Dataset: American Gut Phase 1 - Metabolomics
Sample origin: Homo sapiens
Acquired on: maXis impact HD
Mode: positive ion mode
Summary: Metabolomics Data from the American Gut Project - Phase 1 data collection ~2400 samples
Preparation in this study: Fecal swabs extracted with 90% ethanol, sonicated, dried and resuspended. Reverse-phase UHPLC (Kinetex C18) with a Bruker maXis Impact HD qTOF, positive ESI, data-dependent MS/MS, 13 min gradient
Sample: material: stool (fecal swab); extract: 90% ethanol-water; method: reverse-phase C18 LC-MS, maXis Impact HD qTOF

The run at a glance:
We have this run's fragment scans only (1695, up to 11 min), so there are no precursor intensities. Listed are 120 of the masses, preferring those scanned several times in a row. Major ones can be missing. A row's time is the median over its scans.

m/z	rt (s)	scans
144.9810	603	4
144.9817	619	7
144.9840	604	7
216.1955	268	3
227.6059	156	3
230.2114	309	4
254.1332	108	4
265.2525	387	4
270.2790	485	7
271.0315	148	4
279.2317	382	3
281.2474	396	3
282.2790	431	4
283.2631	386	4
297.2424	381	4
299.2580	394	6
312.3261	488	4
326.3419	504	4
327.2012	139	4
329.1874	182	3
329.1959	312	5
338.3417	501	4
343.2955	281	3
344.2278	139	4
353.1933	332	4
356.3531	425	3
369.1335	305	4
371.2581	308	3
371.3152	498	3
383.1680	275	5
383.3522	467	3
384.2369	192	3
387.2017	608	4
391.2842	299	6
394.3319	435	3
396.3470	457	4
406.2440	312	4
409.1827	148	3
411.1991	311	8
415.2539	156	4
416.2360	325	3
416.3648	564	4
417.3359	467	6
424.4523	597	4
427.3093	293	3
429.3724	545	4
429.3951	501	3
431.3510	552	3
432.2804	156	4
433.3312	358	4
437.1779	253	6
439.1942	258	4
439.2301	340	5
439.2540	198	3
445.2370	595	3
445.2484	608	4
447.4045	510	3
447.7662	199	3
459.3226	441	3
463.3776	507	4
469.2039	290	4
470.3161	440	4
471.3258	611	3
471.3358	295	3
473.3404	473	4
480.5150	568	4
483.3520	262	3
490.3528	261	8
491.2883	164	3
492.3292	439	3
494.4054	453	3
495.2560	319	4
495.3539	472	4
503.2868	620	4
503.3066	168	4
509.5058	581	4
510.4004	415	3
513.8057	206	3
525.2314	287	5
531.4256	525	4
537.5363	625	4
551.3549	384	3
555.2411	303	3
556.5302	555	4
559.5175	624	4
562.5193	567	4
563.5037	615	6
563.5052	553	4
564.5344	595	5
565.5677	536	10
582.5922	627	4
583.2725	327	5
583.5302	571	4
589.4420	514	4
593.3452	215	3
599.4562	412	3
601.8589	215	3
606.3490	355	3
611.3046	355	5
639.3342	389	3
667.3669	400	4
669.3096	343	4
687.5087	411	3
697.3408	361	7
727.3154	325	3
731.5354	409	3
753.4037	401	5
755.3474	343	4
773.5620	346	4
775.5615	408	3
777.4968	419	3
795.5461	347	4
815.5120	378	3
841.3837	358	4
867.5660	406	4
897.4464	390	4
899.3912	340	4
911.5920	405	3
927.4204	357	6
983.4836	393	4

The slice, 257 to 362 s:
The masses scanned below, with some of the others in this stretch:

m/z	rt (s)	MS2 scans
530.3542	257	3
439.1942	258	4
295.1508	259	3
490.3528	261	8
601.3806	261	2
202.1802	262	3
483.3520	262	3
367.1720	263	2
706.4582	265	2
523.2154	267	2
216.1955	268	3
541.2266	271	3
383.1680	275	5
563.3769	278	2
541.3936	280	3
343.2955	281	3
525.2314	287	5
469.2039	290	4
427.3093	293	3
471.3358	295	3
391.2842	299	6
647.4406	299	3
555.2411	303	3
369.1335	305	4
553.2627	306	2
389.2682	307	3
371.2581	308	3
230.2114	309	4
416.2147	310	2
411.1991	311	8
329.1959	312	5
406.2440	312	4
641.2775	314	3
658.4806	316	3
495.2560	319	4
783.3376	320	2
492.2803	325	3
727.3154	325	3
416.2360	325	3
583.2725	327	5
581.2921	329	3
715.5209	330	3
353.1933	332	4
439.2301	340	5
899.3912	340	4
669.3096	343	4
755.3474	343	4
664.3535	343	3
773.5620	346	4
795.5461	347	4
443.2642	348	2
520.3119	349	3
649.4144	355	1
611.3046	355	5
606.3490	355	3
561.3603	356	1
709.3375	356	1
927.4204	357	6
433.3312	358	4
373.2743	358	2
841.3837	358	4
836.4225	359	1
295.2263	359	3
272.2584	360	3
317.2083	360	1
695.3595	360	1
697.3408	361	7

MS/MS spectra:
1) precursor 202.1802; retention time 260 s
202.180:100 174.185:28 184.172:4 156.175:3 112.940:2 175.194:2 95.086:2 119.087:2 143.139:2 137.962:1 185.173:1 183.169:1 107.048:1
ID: Likely formula C11H23NO2 ([M+H]+, ion C11H24NO2+). This scan alone may not settle the call.
Peak formulas, by exact mass:
- 95.086 C7H11+
- 156.175 C10H22N+ loss of CH2O2
- 174.185 C10H24NO+ loss of CO
- 202.180 precursor

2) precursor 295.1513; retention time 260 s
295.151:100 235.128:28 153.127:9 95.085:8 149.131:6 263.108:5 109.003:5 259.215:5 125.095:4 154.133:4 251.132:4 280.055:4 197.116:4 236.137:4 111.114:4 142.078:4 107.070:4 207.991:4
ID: Composition C14H24NaO5+; not identified further. This scan alone may not settle the call.

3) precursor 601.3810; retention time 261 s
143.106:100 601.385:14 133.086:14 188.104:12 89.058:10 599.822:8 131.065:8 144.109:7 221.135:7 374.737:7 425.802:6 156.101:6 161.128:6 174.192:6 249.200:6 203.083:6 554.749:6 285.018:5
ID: Best ion formula, uncertain: C28H57O13+.
Peak formulas, by exact mass:
- 143.106 C8H15O2+
- 601.385 precursor
Structure candidates for C28H56O13 [M+H]+, most likely first:
- CCC(C)(C)C(=O)OCCOCCOCCOCCOCCOCCOCCOCCOCCOCCOCCO 7%
- CCCCCC(=O)OCCOCCOCCOCCOCCOCCOCCOCCOCCOCCOCCO 5%
- other 88%

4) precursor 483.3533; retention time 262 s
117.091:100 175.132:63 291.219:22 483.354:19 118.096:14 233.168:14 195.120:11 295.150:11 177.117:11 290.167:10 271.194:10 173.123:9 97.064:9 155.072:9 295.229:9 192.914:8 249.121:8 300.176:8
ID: Likely PPG (8), CC(O)COC(C)COC(C)COC(C)COC(C)COC(C)COC(C)COC(C)CO (C24H50O9, [M+H]+). Class: Organooxygen compounds.
Peak formulas, by exact mass:
- 117.091 C6H13O2+
- 175.132 C9H19O3+
- 483.354 precursor
Structure candidates for C24H50O9 [M+H]+, most likely first:
- PPG (8), CC(O)COC(C)COC(C)COC(C)COC(C)COC(C)COC(C)COC(C)CO 82%
- other 18%

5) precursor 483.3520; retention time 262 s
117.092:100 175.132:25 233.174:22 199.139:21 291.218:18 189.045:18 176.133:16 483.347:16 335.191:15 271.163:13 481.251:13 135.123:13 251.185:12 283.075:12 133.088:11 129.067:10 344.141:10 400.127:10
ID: Best ion formula, uncertain: C24H51O9+.

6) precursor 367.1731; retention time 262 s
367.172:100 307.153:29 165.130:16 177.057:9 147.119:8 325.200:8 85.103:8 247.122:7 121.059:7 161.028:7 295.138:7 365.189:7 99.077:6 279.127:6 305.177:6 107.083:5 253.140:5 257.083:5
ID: Best ion formula, uncertain: C17H28NaO7+.

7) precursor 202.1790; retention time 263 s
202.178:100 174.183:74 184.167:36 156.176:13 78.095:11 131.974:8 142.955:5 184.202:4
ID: Composition C11H24NO2+; not identified further. This scan alone may not settle the call.

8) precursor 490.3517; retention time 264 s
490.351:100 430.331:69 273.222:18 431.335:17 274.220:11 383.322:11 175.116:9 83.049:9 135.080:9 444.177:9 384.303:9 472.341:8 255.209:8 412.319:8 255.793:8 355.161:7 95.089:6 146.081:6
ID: Best ion formula, uncertain: C29H48NO5+. Class: Steroids and steroid derivatives.
Peak formulas, by exact mass:
- 83.049 C5H7O+
- 135.080 C9H11O+
- 146.081 C6H12NO3+
- 255.209 C19H27+
- 273.222 C19H29O+
- 384.303 C26H40O2+•
- 412.319 C27H42NO2+ loss of C2H6O3
- 430.331 C27H44NO3+ loss of C2H4O2
- 472.341 C29H46NO4+ loss of H2O
- 490.351 precursor

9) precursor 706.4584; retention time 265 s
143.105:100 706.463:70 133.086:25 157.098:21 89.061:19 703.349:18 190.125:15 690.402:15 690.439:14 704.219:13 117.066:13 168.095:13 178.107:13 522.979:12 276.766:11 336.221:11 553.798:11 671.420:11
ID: Precursor loses H2O + NH3 to 671.420.

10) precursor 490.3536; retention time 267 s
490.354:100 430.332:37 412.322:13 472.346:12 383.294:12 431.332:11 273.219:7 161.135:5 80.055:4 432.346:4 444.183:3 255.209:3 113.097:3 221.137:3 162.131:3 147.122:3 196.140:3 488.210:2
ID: Best ion formula, uncertain: C29H48NO5+. Class: Steroids and steroid derivatives.
Peak formulas, by exact mass:
- 255.209 C19H27+
- 383.294 C26H39O2+
- 412.322 C27H42NO2+ loss of C2H6O3
- 430.332 C27H44NO3+ loss of C2H4O2
- 432.346 C27H46NO3+ loss of C2H2O2
- 490.354 precursor

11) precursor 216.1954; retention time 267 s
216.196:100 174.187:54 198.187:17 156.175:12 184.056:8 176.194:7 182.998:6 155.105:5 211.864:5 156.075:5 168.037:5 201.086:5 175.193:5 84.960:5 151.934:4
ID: Composition C12H26NO2+; not identified further. This scan alone may not settle the call.

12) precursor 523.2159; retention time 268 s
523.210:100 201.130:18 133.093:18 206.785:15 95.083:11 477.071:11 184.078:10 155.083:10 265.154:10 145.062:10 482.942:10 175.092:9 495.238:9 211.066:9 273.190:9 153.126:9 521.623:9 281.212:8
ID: Best ion formula, uncertain: C24H36NaO11+. This scan alone may not settle the call.

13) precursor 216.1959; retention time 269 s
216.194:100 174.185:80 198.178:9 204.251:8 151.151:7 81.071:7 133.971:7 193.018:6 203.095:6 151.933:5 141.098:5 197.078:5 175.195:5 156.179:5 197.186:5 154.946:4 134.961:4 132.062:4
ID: Best ion formula, uncertain: C12H26NO2+.
Peak formulas, by exact mass:
- 174.185 C10H24NO+ loss of C2H2O
- 216.194 precursor
Structure candidates for C12H25NO2 [M+H]+, most likely first:
- 4-(hexylamino)butyl acetate, CCCCCCNCCCCOC(C)=O 23%
- 8-(dimethylamino)octyl acetate, CC(=O)OCCCCCCCCN(C)C 15%
- 9-aminodecyl acetate, CC(=O)OCCCCCCCCC(C)N 3%
- other 59%

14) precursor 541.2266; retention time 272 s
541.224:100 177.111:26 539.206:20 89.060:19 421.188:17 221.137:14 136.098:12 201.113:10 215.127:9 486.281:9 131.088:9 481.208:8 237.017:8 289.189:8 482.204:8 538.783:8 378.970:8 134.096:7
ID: Low-mass fragments fit 134.096 C9H12N+, 89.060 C4H9O2+. Commonly read as 89.060 (polyethylene glycol unit), though other structures fit.

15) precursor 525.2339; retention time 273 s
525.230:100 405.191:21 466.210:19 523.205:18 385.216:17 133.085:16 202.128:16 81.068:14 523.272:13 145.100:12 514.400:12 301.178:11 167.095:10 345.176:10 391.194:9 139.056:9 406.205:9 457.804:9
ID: Best ion formula, uncertain: C24H38NaO11+. This scan alone may not settle the call.

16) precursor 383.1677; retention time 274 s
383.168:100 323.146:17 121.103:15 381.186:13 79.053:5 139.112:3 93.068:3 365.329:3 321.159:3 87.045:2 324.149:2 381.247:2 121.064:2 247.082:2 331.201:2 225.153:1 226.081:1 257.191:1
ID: Best ion formula, uncertain: C17H28NaO8+. This scan alone may not settle the call.

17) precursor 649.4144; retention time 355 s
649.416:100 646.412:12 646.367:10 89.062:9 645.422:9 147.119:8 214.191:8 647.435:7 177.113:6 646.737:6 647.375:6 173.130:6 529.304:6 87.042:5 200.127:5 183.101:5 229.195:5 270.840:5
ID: Composition C31H62NaO12+; not identified further. This ion alone may not settle the call.

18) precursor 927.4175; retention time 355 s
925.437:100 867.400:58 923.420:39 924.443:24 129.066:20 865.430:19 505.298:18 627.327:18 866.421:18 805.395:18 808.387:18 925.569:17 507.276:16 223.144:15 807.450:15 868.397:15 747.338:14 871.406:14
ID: Best ion formula, uncertain: C43H68NaO20+. This scan alone may not settle the call.

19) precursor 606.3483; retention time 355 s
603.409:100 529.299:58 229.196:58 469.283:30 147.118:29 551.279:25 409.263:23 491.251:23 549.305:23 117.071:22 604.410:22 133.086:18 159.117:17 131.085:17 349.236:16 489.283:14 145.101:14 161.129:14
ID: Best ion formula, uncertain: C29H52NO12+. This scan alone may not settle the call.
Peak formulas, by exact mass:
- 117.071 C9H9+
- 131.085 C10H11+
- 145.101 C11H13+
- 159.117 C12H15+
- 229.196 C17H25+
- 349.236 C21H33O4+
- 469.283 C28H39NO5+•
- 489.283 C28H41O7+
- 491.251 C26H37NO8+•
- 529.299 C27H45O10+ loss of C2H7NO2

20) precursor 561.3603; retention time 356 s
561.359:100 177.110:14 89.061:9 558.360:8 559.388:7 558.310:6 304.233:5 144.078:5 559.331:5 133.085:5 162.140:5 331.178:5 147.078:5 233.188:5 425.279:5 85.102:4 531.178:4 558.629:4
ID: Composition C27H54NaO10+; not identified further. This ion alone may not settle the call.

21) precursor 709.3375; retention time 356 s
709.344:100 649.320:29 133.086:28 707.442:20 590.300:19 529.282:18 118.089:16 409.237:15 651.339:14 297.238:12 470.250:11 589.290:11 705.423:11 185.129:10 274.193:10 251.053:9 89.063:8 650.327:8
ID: Best ion formula, uncertain: C34H54NaO14+. This scan alone may not settle the call.

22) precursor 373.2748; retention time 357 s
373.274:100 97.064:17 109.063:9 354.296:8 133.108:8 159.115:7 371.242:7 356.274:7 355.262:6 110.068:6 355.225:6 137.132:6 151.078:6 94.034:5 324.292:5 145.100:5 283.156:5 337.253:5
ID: Best ion formula, uncertain: C24H37O3+.

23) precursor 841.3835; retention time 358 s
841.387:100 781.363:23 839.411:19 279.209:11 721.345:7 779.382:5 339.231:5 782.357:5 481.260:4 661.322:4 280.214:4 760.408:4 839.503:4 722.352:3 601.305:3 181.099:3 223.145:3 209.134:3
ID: Best ion formula, uncertain: C39H62NaO18+. This ion alone may not settle the call.
Peak formulas, by exact mass:
- 481.260 C20H42NaO11+
- 721.345 C37H53O14+
- 722.352 C37H54O14+•
- 779.382 C38H60NaO15+ loss of CH2O3
- 841.387 precursor

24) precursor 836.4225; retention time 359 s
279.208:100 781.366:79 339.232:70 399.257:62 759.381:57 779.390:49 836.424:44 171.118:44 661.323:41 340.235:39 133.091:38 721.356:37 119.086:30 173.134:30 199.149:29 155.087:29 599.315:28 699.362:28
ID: Best ion formula, uncertain: C39H66NO18+. This scan alone may not settle the call.

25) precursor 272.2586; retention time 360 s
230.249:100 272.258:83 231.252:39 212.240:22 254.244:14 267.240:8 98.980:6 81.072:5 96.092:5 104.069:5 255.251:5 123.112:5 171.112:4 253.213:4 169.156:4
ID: Composition C16H34NO2+; not identified further. This scan alone may not settle the call.

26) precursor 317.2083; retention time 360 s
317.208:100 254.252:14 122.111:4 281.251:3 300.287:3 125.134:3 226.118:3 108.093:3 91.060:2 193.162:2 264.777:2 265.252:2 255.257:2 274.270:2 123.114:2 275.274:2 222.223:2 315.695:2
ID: Composition C18H30NaO3+; not identified further. This ion alone may not settle the call.

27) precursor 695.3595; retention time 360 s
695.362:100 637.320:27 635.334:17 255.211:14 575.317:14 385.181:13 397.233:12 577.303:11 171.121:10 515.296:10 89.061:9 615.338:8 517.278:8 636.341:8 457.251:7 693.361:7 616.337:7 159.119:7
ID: Composition C36H55O13+; not identified further. This scan alone may not settle the call.

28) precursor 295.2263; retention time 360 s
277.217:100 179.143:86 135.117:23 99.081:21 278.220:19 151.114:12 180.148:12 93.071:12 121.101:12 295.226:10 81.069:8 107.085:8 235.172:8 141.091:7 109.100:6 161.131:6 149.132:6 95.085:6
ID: C18H30O3, seen as [M+H]+: FA 18:3;O. The places of the oxygens and of any double bond are not determined. Belongs to fatty acid.
Peak formulas, by exact mass:
- 81.069 C6H9+
- 95.085 C7H11+
- 99.081 C6H11O+
- 107.085 C8H11+
- 121.101 C9H13+
- 135.117 C10H15+
- 141.091 C8H13O2+
- 149.132 C11H17+
- 179.143 C12H19O+
- 277.217 C18H29O2+ loss of H2O
- 295.226 precursor

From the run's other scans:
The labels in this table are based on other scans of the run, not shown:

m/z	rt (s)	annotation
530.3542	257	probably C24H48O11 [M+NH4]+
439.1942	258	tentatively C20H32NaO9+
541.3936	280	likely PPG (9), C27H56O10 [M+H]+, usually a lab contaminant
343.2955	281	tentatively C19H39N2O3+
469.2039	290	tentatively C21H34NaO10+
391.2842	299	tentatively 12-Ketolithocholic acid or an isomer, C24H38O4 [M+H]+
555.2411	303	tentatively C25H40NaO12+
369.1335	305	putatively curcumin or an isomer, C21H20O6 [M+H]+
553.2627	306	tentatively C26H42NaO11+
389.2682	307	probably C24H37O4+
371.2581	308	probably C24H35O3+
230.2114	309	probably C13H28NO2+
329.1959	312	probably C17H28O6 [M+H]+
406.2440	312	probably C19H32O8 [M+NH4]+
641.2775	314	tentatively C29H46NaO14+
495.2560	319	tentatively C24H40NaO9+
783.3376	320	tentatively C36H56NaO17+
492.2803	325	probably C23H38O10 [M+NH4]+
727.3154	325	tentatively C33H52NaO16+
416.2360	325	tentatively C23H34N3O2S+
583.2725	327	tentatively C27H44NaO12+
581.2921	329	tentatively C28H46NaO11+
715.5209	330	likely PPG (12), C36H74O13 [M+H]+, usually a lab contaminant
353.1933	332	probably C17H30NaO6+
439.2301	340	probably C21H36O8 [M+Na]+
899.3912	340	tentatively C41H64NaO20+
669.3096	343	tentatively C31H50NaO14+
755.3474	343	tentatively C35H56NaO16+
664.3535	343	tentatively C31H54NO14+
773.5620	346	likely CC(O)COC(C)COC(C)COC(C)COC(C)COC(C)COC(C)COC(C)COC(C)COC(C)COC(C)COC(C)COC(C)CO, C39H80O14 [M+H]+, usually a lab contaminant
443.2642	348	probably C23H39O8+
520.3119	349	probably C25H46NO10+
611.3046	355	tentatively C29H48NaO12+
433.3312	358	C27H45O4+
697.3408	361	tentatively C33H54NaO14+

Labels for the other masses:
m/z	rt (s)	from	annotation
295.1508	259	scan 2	probably C14H24NaO5+
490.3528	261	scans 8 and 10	tentatively C29H48NO5+
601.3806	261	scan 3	tentatively C28H57O13+
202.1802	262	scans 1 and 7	probably C11H23NO2 [M+H]+
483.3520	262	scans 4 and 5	likely PPG (8), C24H50O9 [M+H]+, usually a lab contaminant
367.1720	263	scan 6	tentatively C17H28NaO7+
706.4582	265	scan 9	unlabelled
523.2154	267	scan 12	tentatively C24H36NaO11+
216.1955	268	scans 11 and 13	probably C12H26NO2+
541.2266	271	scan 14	unlabelled
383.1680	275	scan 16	tentatively C17H28NaO8+
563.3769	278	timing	probably [M+Na]+ of the molecule that gives 541.3936 (likely PPG (9)), usually a lab contaminant
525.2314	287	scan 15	tentatively C24H38NaO11+
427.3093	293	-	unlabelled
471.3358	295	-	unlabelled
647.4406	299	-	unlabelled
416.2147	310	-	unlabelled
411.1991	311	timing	probably [M+Na]+ of the molecule that gives 406.2440 (C19H32O8)
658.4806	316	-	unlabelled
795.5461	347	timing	probably [M+Na]+ of the molecule that gives 773.5620 (C39H80O14), usually a lab contaminant
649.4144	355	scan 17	probably C31H62NaO12+
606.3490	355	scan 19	tentatively C29H52NO12+
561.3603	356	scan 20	probably C27H54NaO10+
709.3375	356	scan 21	tentatively C34H54NaO14+
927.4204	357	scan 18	tentatively C43H68NaO20+
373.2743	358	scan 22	tentatively C24H37O3+
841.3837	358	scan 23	tentatively C39H62NaO18+
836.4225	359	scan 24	tentatively C39H66NO18+
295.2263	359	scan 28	putatively FA 18:3;O, C18H30O3 [M+H]+
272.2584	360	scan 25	probably C16H34NO2+
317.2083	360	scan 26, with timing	probably [M+Na]+ of the molecule that gives 295.2263 (putatively FA 18:3;O)
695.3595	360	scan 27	probably C36H55O13+

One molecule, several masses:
- At 280 s, 2 masses probably come from one molecule, likely PPG (9) (C27H56O10), usually a lab contaminant: 541.3936 [M+H]+ and 563.3769 [M+Na]+.
- At 312 s, 2 masses probably come from one molecule, C19H32O8: 406.2440 [M+NH4]+ and 411.1991 [M+Na]+.
- At 346 s, 2 masses probably come from one molecule, likely CC(O)COC(C)COC(C)COC(C)COC(C)COC(C)COC(C)COC(C)COC(C)COC(C)COC(C)COC(C)COC(C)CO (C39H80O14), usually a lab contaminant: 773.5620 [M+H]+ and 795.5461 [M+Na]+.
- At 359 s, 2 masses probably come from one molecule, putatively FA 18:3;O (C18H30O3): 295.2263 [M+H]+ and 317.2083 [M+Na]+.